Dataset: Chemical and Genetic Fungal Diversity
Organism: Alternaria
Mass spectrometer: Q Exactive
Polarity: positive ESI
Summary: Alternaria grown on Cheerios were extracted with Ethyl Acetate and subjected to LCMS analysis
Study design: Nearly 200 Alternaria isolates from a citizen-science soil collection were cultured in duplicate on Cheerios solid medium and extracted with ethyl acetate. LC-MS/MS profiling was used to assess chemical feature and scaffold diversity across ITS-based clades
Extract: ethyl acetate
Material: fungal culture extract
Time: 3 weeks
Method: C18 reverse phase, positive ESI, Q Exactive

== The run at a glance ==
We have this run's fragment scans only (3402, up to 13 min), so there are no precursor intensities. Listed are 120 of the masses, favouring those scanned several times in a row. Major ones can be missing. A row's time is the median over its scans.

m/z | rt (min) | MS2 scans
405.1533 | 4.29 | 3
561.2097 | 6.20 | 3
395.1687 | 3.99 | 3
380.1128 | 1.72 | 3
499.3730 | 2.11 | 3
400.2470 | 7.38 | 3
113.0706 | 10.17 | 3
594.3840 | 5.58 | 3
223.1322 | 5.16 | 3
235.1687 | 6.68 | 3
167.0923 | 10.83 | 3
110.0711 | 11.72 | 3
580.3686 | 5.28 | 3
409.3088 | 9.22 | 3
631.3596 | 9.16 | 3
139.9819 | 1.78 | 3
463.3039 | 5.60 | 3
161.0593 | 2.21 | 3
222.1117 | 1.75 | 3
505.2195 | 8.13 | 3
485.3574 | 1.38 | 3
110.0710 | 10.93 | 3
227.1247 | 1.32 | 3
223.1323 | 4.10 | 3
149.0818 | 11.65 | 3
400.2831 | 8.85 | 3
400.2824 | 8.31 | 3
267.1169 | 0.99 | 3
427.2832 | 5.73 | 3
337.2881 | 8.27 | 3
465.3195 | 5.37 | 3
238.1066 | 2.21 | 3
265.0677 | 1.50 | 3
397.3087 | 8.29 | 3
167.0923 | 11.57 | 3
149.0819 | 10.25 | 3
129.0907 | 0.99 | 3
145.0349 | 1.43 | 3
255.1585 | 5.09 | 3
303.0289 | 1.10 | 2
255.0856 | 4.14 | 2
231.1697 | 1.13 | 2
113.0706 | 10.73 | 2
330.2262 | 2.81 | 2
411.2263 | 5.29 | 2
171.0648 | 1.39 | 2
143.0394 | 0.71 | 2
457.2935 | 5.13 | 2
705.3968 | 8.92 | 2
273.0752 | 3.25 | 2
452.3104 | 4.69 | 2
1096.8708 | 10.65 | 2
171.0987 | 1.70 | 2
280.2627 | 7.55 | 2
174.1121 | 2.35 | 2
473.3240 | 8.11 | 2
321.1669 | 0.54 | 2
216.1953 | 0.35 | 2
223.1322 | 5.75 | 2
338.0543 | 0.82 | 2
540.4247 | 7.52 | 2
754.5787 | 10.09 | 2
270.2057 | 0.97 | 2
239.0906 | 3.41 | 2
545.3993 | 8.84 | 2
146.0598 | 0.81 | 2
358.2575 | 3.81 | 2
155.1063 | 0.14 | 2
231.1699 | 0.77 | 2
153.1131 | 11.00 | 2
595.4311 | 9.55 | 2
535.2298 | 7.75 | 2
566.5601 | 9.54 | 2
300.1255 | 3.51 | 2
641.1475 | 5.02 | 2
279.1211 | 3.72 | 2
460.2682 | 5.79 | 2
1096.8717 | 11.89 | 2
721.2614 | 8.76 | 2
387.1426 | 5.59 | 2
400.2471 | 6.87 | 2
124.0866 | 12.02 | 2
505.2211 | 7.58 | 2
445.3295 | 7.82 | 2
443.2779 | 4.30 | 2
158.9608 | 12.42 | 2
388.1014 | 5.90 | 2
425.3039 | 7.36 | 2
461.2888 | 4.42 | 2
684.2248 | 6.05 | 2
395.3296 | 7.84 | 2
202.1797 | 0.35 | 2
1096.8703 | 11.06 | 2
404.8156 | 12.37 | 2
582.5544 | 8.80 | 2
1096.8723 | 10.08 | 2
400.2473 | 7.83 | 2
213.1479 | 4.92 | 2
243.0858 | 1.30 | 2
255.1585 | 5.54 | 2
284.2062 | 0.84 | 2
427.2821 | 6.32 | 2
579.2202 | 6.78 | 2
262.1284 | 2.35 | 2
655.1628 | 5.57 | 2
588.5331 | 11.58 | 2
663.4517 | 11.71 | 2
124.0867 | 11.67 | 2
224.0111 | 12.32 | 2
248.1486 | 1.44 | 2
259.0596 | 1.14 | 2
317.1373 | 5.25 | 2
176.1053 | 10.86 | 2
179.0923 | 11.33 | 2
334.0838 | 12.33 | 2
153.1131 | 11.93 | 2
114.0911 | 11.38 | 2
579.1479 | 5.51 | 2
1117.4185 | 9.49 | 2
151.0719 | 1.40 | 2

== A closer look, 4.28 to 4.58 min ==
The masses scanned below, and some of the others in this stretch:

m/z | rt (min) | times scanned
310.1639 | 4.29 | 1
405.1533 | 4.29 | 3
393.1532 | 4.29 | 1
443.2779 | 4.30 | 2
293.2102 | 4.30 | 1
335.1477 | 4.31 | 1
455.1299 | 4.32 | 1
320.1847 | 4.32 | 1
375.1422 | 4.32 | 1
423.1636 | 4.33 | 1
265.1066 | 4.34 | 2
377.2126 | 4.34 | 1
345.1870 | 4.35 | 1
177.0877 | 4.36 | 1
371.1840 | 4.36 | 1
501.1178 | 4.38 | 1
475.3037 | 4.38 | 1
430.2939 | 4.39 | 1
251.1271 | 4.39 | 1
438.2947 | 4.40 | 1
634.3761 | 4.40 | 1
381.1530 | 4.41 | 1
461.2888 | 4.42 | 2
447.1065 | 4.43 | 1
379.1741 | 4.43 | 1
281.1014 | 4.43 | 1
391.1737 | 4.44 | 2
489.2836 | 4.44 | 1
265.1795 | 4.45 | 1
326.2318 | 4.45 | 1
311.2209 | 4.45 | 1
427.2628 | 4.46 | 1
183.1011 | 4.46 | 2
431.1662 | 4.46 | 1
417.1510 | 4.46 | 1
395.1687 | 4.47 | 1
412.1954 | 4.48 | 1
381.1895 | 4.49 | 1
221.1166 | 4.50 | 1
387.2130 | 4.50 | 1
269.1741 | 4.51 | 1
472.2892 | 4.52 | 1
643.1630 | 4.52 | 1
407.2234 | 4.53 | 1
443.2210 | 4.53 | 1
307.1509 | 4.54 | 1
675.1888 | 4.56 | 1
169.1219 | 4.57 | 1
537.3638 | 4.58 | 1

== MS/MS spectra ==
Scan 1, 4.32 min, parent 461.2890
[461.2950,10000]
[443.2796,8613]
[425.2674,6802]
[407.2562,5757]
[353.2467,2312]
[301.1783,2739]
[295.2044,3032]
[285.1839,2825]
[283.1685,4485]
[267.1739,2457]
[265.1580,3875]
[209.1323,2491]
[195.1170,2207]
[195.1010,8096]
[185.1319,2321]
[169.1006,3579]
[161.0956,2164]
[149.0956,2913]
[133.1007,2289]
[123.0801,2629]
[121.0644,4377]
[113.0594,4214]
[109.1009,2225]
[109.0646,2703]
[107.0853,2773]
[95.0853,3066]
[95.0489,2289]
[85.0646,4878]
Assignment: Neutral losses: H2O to 443.2796, 2 H2O to 425.2674. Formula candidates: C27H41O6+ 0.90. If C27H41O6+: peaks explained: 443.2796 C27H39O5+, 425.2674 C27H37O4+, 407.2562 C27H35O3+, 353.2467 C24H33O2+, 301.1783 C19H25O3+, 295.2044 C21H27O+, 285.1839 C19H25O2+, 283.1685 C19H23O2+, 267.1739 C19H23O+, 209.1323 C16H17+, 195.1170 C15H15+, 195.1010 C11H15O3+, 185.1319 C14H17+, 169.1006 C13H13+, 161.0956 C11H13O+, 149.0956 C10H13O+, 133.1007 C10H13+, 123.0801 C8H11O+, 121.0644 C8H9O+, 113.0594 C6H9O2+, 109.1009 C8H13+, 109.0646 C7H9O+, 107.0853 C8H11+, 95.0853 C7H11+, 95.0489 C6H7O+, 85.0646 C5H9O+. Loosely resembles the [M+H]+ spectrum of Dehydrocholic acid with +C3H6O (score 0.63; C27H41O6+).

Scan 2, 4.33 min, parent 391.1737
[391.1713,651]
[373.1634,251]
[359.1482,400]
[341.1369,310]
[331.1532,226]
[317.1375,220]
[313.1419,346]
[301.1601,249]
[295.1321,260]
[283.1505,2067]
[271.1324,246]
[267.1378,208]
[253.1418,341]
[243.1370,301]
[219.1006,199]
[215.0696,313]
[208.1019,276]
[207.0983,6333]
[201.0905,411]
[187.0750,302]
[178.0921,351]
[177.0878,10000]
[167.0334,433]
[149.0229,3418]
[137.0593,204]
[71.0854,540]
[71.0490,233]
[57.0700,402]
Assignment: Tentative composition C17H28KN4O4+. This scan alone may not settle the call.

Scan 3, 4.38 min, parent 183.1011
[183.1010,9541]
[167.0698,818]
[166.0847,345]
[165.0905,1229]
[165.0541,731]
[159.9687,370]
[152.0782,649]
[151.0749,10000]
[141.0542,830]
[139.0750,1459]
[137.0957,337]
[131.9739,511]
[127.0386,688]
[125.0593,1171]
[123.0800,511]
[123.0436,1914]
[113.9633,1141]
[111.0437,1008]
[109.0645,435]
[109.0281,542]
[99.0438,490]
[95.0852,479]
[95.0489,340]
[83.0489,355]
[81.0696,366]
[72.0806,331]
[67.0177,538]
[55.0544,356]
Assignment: Composition C10H15O3+; not identified further.
Peak formulas, by exact mass: 183.1010 precursor; 167.0698 C9H11O3+ (CH4 lost); 165.0905 C10H13O2+ (H2O lost); 151.0749 C9H11O2+ (CH4O lost); 141.0542 C7H9O3+ (C3H6 lost); 139.0750 C8H11O2+ (C2H4O lost); 127.0386 C6H7O3+ (C4H8 lost); 125.0593 C7H9O2+ (C3H6O lost); 123.0800 C8H11O+ (C2H4O2 lost); 123.0436 C7H7O2+ (C3H8O lost); 111.0437 C6H7O2+ (C4H8O lost); 109.0645 C7H9O+ (C3H6O2 lost); 109.0281 C6H5O2+ (C4H10O lost); 99.0438 C5H7O2+ (C5H8O lost); 95.0852 C7H11+ (C3H4O3 lost); 67.0177 C4H3O+

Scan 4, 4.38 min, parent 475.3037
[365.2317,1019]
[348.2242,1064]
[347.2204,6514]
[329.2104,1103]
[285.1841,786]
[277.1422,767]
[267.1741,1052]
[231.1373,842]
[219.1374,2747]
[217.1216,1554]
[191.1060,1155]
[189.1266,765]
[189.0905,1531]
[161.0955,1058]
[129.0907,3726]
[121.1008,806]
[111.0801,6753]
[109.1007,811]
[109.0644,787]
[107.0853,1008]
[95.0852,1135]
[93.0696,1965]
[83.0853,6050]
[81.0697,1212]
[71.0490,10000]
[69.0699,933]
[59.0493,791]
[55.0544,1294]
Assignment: Composition C28H43O6+; not identified further.
Peak formulas, by exact mass: 365.2317 C21H33O5+; 347.2204 C21H31O4+; 329.2104 C21H29O3+; 285.1841 C19H25O2+; 277.1422 C16H21O4+; 267.1741 C19H23O+; 231.1373 C15H19O2+; 219.1374 C14H19O2+; 217.1216 C14H17O2+; 191.1060 C12H15O2+; 189.1266 C13H17O+; 189.0905 C12H13O2+; 161.0955 C11H13O+; 129.0907 C7H13O2+; 121.1008 C9H13+; 111.0801 C7H11O+; 109.1007 C8H13+; 109.0644 C7H9O+; 107.0853 C8H11+; 95.0852 C7H11+; 93.0696 C7H9+; 83.0853 C6H11+; 81.0697 C6H9+; 71.0490 C4H7O+; 69.0699 C5H9+; 59.0493 C3H7O+; 55.0544 C4H7+

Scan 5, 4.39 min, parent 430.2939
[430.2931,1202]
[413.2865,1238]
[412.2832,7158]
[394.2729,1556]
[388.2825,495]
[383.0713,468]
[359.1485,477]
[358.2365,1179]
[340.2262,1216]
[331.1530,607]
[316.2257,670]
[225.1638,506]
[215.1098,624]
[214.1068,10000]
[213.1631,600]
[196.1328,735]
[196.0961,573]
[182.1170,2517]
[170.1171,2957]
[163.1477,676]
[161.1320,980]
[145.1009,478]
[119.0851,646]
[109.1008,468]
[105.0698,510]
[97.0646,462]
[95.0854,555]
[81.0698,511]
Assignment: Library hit: CCC(C)c1c(O)c(C(=O)C2C3C(C)CC(C)CC3C=CC2C2(C)OC2C)c(O)n1C; C26H39NO4; [M+H]+.
Peak formulas, by exact mass: 430.2931 precursor; 412.2832 C26H38NO3+ (H2O lost); 394.2729 C26H36NO2+ (2 H2O lost); 388.2825 C24H38NO3+ (C2H2O lost); 358.2365 C22H32NO3+ from *C1C=CC2CC(C)CC(C)C2C1C(=O)c1c(O)c(C(C)CC)n(C)c1O; 340.2262 C22H30NO2+ (C4H10O2 lost); 316.2257 C20H30NO2+; 225.1638 C17H21+; 214.1068 C10H16NO4+; 213.1631 C16H21+; 196.1328 C11H18NO2+; 196.0961 C10H14NO3+ from *C(=O)c1c(O)c(C(C)CC)n(C)c1O; 182.1170 C10H16NO2+; 170.1171 C9H16NO2+ from *c1c(O)c(C(C)CC)n(C)c1O; 163.1477 C12H19+; 161.1320 C12H17+; 145.1009 C11H13+; 119.0851 C9H11+; 109.1008 C8H13+; 105.0698 C8H9+; 97.0646 C6H9O+; 95.0854 C7H11+; 81.0698 C6H9+

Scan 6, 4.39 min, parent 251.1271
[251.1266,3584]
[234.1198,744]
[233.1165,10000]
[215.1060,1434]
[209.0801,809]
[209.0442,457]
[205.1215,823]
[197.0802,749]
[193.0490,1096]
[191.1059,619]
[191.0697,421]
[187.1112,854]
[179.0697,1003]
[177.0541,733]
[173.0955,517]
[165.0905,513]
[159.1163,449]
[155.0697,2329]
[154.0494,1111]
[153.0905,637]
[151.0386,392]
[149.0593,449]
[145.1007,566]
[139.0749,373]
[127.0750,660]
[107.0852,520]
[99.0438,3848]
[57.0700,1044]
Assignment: Level 3: C14H18O4 | [M+H]+ | Hydroxy-spiciferinone or isomer | CCC1(C)C(=O)C=C2C(C)=C(C)OCC2(O)C1=O. Compound class: Organoheterocyclic compounds > Azaphilones.
Peak formulas, by exact mass: 251.1266 precursor; 233.1165 C14H17O3+ (H2O lost); 215.1060 C14H15O2+ (2 H2O lost); 205.1215 C13H17O2+ (CH2O2 lost); 191.1059 C12H15O2+ (C2H4O2 lost); 191.0697 C11H11O3+ (C3H8O lost); 187.1112 C13H15O+ (CH2O2 + H2O lost); 177.0541 C10H9O3+ (C4H10O lost); 173.0955 C12H13O+ (C2H6O3 lost); 165.0905 C10H13O2+ (C4H6O2 lost); 159.1163 C12H15+ (C2H4O4 lost); 155.0697 C8H11O3+ (C6H8O lost); 153.0905 C9H13O2+ (C5H6O2 lost); 149.0593 C9H9O2+; 145.1007 C11H13+; 127.0750 C7H11O2+; 107.0852 C8H11+; 99.0438 C5H7O2+

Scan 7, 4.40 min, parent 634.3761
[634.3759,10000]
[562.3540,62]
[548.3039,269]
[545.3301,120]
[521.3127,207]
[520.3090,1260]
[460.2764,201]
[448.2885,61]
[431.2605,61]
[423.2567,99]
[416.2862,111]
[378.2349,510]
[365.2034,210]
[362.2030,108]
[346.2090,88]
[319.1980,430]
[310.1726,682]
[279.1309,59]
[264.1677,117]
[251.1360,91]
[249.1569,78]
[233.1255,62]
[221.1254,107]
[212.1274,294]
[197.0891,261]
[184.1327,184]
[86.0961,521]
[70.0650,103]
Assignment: Ion C30H53N5NaO8+, likely [M+Na]+ of C30H53N5O8; structure open. Likely class: Peptidomimetics.
Peak formulas, by exact mass: 634.3759 precursor; 562.3540 C27H49N5NaO6+ (C3H4O2 lost); 548.3039 C25H43N5NaO7+ (C5H10O lost); 520.3090 C24H43N5NaO6+; 423.2567 C19H36N4NaO5+; 346.2090 C17H29N3NaO3+; 310.1726 C13H25N3NaO4+; 279.1309 C12H20N2NaO4+; 264.1677 C12H23N3NaO2+; 251.1360 C11H20N2NaO3+; 249.1569 C12H22N2NaO2+; 233.1255 C11H18N2NaO2+; 221.1254 C10H18N2NaO2+; 212.1274 C11H18NO3+; 197.0891 C7H14N2NaO3+; 184.1327 C10H18NO2+; 86.0961 C5H12N+; 70.0650 C4H8N+

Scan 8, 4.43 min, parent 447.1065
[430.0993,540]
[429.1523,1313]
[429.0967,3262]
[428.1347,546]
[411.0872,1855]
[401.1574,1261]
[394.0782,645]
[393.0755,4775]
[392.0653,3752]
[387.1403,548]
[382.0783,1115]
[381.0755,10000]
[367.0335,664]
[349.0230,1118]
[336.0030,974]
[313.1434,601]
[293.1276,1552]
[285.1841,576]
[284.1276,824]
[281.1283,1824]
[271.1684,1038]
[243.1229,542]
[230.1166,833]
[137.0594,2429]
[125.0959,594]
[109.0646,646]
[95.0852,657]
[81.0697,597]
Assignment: Neutral losses: H2O to 429.0967, 3 H2O to 393.0755. Low-mass fragments fit 125.0959 C8H13O+, 109.0646 C7H9O+, 95.0852 C7H11+, 81.0697 C6H9+.

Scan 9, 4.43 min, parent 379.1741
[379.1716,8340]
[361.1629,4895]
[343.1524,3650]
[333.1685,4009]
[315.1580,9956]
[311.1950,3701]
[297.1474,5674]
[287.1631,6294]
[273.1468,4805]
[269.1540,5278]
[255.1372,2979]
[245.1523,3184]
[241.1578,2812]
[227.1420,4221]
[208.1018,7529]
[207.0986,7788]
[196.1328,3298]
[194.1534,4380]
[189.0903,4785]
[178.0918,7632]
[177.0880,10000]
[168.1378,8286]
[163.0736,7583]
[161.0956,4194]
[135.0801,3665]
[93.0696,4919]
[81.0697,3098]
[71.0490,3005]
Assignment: Neutral losses: H2O to 361.1629, 2 H2O to 343.1524, CH2O2 to 333.1685, CH2O2 + H2O to 315.1580. Low-mass fragments fit 168.1378 C10H18NO+, 135.0801 C9H11O+, 93.0696 C7H9+, 81.0697 C6H9+, 71.0490 C4H7O+.

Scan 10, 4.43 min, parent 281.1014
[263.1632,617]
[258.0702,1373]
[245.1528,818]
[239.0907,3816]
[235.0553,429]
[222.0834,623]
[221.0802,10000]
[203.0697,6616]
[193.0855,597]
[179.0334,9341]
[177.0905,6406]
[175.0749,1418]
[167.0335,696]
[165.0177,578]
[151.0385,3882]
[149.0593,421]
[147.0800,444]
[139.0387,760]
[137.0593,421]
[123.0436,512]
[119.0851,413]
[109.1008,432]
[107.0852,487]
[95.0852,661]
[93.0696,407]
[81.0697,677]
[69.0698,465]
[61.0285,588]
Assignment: Ion C14H17O6+, likely [M+H]+ of C14H16O6; structure open.
Peak formulas, by exact mass: 239.0907 C12H15O5+ (C2H2O lost); 221.0802 C12H13O4+ (C2H4O2 lost); 203.0697 C12H11O3+ (C2H6O3 lost); 193.0855 C11H13O3+ (C3H4O3 lost); 179.0334 C9H7O4+; 177.0905 C11H13O2+; 175.0749 C11H11O2+; 167.0335 C8H7O4+; 165.0177 C8H5O4+; 151.0385 C8H7O3+; 149.0593 C9H9O2+; 147.0800 C10H11O+; 139.0387 C7H7O3+; 137.0593 C8H9O2+; 123.0436 C7H7O2+; 119.0851 C9H11+; 109.1008 C8H13+; 107.0852 C8H11+; 95.0852 C7H11+; 93.0696 C7H9+; 81.0697 C6H9+; 69.0698 C5H9+; 61.0285 C2H5O2+

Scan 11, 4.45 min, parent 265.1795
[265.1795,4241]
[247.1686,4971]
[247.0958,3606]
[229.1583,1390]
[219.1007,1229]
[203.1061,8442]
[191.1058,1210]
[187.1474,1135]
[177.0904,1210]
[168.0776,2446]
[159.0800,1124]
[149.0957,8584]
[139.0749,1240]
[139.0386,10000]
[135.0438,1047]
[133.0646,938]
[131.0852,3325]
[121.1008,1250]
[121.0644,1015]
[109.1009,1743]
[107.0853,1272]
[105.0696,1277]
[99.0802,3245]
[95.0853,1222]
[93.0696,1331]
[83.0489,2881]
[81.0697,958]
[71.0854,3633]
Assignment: Composition C16H25O3+; not identified further.
Peak formulas, by exact mass: 265.1795 precursor; 247.1686 C16H23O2+ (H2O lost); 229.1583 C16H21O+ (2 H2O lost); 203.1061 C13H15O2+; 191.1058 C12H15O2+ (C4H10O lost); 187.1474 C14H19+ (C2H6O3 lost); 177.0904 C11H13O2+ (C5H12O lost); 168.0776 C9H12O3+•; 149.0957 C10H13O+; 139.0749 C8H11O2+; 139.0386 C7H7O3+; 135.0438 C8H7O2+; 133.0646 C9H9O+; 131.0852 C10H11+; 121.1008 C9H13+; 121.0644 C8H9O+; 109.1009 C8H13+; 107.0853 C8H11+; 105.0696 C8H9+; 99.0802 C6H11O+; 95.0853 C7H11+; 93.0696 C7H9+; 83.0489 C5H7O+; 81.0697 C6H9+; 71.0854 C5H11+

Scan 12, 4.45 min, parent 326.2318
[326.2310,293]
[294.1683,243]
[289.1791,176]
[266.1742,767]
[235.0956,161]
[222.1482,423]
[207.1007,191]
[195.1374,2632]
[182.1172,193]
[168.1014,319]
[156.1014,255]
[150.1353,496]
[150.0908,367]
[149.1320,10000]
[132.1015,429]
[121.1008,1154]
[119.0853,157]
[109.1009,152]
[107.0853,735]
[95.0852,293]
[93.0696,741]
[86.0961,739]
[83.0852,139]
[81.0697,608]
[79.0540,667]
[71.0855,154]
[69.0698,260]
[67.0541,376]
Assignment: Composition C18H32NO4+; not identified further.
Peak formulas, by exact mass: 326.2310 precursor; 266.1742 C15H24NO3+ (C3H8O lost); 222.1482 C13H20NO2+; 195.1374 C12H19O2+; 149.1320 C11H17+; 132.1015 C6H14NO2+; 121.1008 C9H13+; 107.0853 C8H11+; 93.0696 C7H9+; 86.0961 C5H12N+; 81.0697 C6H9+; 79.0540 C6H7+

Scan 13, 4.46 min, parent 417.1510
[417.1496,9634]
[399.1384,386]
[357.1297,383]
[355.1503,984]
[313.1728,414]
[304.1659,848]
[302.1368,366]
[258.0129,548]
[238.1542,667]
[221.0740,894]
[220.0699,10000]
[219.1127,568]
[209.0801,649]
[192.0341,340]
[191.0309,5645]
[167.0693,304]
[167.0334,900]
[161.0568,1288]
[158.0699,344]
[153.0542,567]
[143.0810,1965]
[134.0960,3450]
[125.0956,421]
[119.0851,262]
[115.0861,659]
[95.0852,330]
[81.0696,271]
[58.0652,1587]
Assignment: Composition C20H26NaO8+; not identified further. This ion alone may not settle the call.
Peak formulas, by exact mass: 417.1496 precursor; 355.1503 C19H24NaO5+ (CH2O3 lost); 220.0699 C10H13NaO4+•; 209.0801 C11H13O4+; 191.0309 C8H8NaO4+; 167.0334 C8H7O4+; 161.0568 C8H10NaO2+; 153.0542 C8H9O3+; 125.0956 C8H13O+

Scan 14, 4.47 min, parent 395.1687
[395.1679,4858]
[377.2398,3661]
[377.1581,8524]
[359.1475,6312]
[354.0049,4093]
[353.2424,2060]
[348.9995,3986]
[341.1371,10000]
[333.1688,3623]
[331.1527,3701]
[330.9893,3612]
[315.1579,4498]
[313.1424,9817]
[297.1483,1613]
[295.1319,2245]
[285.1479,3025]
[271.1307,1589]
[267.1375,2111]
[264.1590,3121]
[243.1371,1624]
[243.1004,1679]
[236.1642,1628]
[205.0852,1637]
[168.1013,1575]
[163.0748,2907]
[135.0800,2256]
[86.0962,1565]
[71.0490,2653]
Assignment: Formula only (level 4): C20H26O8, [M+H]+.
Peak formulas, by exact mass: 395.1679 precursor; 377.1581 C20H25O7+ (H2O lost); 359.1475 C20H23O6+ (2 H2O lost); 341.1371 C20H21O5+ (3 H2O lost); 333.1688 C19H25O5+ (CH2O3 lost); 331.1527 C19H23O5+ (CH2O2 + H2O lost); 315.1579 C19H23O4+ (CH4O4 lost); 313.1424 C19H21O4+; 297.1483 C19H21O3+; 295.1319 C19H19O3+; 285.1479 C18H21O3+; 267.1375 C18H19O2+; 243.1371 C16H19O2+; 243.1004 C15H15O3+; 205.0852 C12H13O3+; 163.0748 C10H11O2+; 135.0800 C9H11O+; 71.0490 C4H7O+

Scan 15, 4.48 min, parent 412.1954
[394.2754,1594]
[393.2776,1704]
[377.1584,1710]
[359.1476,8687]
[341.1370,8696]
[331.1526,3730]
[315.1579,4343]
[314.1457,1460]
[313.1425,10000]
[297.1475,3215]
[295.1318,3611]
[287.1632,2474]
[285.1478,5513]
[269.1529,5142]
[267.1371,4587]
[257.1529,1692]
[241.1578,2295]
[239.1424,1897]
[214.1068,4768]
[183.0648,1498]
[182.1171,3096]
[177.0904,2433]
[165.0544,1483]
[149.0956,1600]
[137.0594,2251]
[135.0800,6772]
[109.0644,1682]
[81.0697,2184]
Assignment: Composition C20H30NO8+; not identified further.
Peak formulas, by exact mass: 377.1584 C20H25O7+ (H2O + NH3 lost); 359.1476 C20H23O6+ (2 H2O + NH3 lost); 341.1370 C20H21O5+; 331.1526 C19H23O5+; 315.1579 C19H23O4+; 313.1425 C19H21O4+; 297.1475 C19H21O3+; 295.1318 C19H19O3+; 287.1632 C18H23O3+; 285.1478 C18H21O3+; 269.1529 C18H21O2+; 267.1371 C18H19O2+; 257.1529 C17H21O2+; 241.1578 C17H21O+; 239.1424 C17H19O+; 214.1068 C10H16NO4+; 183.0648 C9H11O4+; 182.1171 C10H16NO2+; 177.0904 C11H13O2+; 165.0544 C9H9O3+; 149.0956 C10H13O+; 137.0594 C8H9O2+; 135.0800 C9H11O+; 109.0644 C7H9O+; 81.0697 C6H9+

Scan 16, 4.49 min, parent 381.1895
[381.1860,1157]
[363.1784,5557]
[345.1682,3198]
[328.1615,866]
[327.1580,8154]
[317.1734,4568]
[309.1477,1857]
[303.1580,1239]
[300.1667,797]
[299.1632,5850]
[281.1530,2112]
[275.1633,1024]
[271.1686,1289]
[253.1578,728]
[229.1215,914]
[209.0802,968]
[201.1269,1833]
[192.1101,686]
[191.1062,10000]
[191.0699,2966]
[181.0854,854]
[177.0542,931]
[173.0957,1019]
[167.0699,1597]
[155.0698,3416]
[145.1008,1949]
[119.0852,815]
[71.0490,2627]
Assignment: Composition C20H29O7+; not identified further.
Peak formulas, by exact mass: 381.1860 precursor; 363.1784 C20H27O6+ (H2O lost); 345.1682 C20H25O5+ (2 H2O lost); 327.1580 C20H23O4+ (3 H2O lost); 317.1734 C19H25O4+ (CH2O2 + H2O lost); 309.1477 C20H21O3+; 303.1580 C18H23O4+ (C2H6O3 lost); 299.1632 C19H23O3+; 281.1530 C19H21O2+; 275.1633 C17H23O3+; 271.1686 C18H23O2+; 253.1578 C18H21O+; 229.1215 C15H17O2+; 209.0802 C11H13O4+; 201.1269 C14H17O+; 191.1062 C12H15O2+; 191.0699 C11H11O3+; 181.0854 C10H13O3+; 177.0542 C10H9O3+; 173.0957 C12H13O+; 167.0699 C9H11O3+; 155.0698 C8H11O3+; 145.1008 C11H13+; 119.0852 C9H11+; 71.0490 C4H7O+

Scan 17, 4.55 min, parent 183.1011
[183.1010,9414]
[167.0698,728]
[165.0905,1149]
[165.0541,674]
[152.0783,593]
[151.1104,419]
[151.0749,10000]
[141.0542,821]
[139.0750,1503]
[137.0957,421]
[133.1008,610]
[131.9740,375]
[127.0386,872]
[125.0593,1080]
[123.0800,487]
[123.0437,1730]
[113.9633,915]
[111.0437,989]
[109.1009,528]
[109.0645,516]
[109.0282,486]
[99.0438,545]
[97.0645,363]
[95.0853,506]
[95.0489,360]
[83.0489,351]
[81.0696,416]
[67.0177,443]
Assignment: Composition C10H15O3+; not identified further.
Peak formulas, by exact mass: 183.1010 precursor; 167.0698 C9H11O3+ (CH4 lost); 165.0905 C10H13O2+ (H2O lost); 151.0749 C9H11O2+ (CH4O lost); 141.0542 C7H9O3+ (C3H6 lost); 139.0750 C8H11O2+ (C2H4O lost); 137.0957 C9H13O+ (CH2O2 lost); 127.0386 C6H7O3+ (C4H8 lost); 125.0593 C7H9O2+ (C3H6O lost); 123.0800 C8H11O+ (C2H4O2 lost); 123.0437 C7H7O2+ (C3H8O lost); 111.0437 C6H7O2+ (C4H8O lost); 109.1009 C8H13+ (C2H2O3 lost); 109.0645 C7H9O+ (C3H6O2 lost); 109.0282 C6H5O2+ (C4H10O lost); 99.0438 C5H7O2+ (C5H8O lost); 95.0853 C7H11+ (C3H4O3 lost); 81.0696 C6H9+; 67.0177 C4H3O+

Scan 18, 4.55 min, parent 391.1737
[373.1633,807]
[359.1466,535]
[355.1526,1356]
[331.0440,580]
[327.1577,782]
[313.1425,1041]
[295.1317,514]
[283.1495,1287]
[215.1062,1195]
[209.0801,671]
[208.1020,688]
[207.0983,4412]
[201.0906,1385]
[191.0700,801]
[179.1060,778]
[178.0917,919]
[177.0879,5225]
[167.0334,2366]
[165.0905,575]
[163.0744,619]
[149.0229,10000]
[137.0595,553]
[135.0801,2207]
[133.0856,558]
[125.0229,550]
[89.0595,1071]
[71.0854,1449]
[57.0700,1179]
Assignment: Tentative composition C21H27O7+.
Structure candidates for C21H26O7 [M+H]+, most likely first: Salvinorin B, COC(=O)C1CC(O)C(=O)C2C1(C)CCC1C(=O)OC(c3ccoc3)CC12C, p=17%; something else, p=83%
Peak formulas, by exact mass: 373.1633 C21H25O6+ (H2O lost); 359.1466 C20H23O6+ (CH4O lost); 355.1526 C21H23O5+ (2 H2O lost); 327.1577 C20H23O4+ (CH2O2 + H2O lost); 313.1425 C19H21O4+ (C2H6O3 lost); 295.1317 C19H19O3+; 215.1062 C14H15O2+; 209.0801 C11H13O4+; 201.0906 C13H13O2+; 191.0700 C11H11O3+; 179.1060 C11H15O2+; 167.0334 C8H7O4+; 165.0905 C10H13O2+; 163.0744 C10H11O2+; 149.0229 C8H5O3+; 137.0595 C8H9O2+; 135.0801 C9H11O+; 133.0856 C6H13O3+; 125.0229 C6H5O3+; 89.0595 C4H9O2+; 71.0854 C5H11+; 57.0700 C4H9+

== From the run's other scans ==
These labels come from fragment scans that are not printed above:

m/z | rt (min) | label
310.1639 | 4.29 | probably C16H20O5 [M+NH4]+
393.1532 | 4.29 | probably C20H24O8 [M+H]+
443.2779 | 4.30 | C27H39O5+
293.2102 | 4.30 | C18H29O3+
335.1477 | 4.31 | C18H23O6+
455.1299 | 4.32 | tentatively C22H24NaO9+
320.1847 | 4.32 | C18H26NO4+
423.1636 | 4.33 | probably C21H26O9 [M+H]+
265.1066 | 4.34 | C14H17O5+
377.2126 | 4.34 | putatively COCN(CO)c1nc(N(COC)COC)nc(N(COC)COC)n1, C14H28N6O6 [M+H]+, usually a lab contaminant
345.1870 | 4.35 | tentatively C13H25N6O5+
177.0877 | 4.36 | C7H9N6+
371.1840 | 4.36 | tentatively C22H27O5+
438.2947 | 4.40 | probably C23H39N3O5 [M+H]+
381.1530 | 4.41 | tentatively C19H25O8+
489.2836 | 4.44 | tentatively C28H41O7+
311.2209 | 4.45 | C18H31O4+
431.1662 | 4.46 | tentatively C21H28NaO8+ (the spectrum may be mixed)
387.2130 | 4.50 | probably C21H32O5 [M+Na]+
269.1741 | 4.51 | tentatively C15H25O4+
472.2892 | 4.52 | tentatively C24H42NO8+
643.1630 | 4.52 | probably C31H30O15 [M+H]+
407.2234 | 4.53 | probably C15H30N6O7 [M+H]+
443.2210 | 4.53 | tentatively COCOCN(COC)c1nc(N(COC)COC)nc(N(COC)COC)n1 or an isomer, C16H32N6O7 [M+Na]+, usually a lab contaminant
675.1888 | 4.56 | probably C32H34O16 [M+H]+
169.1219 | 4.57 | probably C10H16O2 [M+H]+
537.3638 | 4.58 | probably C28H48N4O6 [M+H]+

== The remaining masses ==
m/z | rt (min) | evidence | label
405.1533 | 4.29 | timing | probably [M+H-H2O]+ of the molecule that gives 423.1636 (C21H26O9)
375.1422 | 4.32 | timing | probably [M+H-H2O]+ of the molecule that gives 393.1532 (C20H24O8)
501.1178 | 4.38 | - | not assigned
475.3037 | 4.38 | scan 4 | C28H43O6+
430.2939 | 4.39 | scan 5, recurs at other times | putatively CCC(C)c1c(O)c(C(=O)C2C3C(C)CC(C)CC3C=CC2C2(C)OC2C)c(O)n1C, C26H39NO4 [M+H]+ (perhaps background, or a peak's tail)
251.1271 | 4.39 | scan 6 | tentatively Hydroxy-spiciferinone or an isomer, C14H18O4 [M+H]+
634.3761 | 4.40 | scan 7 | probably C30H53N5O8 [M+Na]+
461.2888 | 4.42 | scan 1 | not assigned
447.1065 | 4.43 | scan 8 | not assigned
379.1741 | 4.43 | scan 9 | not assigned
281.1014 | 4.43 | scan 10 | probably C14H16O6 [M+H]+
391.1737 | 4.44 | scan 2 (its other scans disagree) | tentatively C17H28KN4O4+
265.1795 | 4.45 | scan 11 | C16H25O3+
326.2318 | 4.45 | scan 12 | C18H32NO4+
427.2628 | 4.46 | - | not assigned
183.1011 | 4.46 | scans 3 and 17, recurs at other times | C10H15O3+ (perhaps background, or a peak's tail)
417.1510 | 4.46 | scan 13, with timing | probably [M+Na]+ of the molecule that gives 395.1687 (C20H26O8)
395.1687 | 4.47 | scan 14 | probably C20H26O8 [M+H]+
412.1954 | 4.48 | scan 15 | C20H30NO8+
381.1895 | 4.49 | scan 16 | C20H29O7+
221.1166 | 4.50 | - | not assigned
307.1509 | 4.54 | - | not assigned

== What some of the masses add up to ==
- At 4.29 min, 2 masses probably come from one molecule, C20H24O8: 393.1532 [M+H]+ and 375.1422 [M+H-H2O]+.
- At 4.33 min, 2 masses probably come from one molecule, C21H26O9: 423.1636 [M+H]+ and 405.1533 [M+H-H2O]+.
- At 4.47 min, 2 masses probably come from one molecule, C20H26O8: 395.1687 [M+H]+ and 417.1510 [M+Na]+.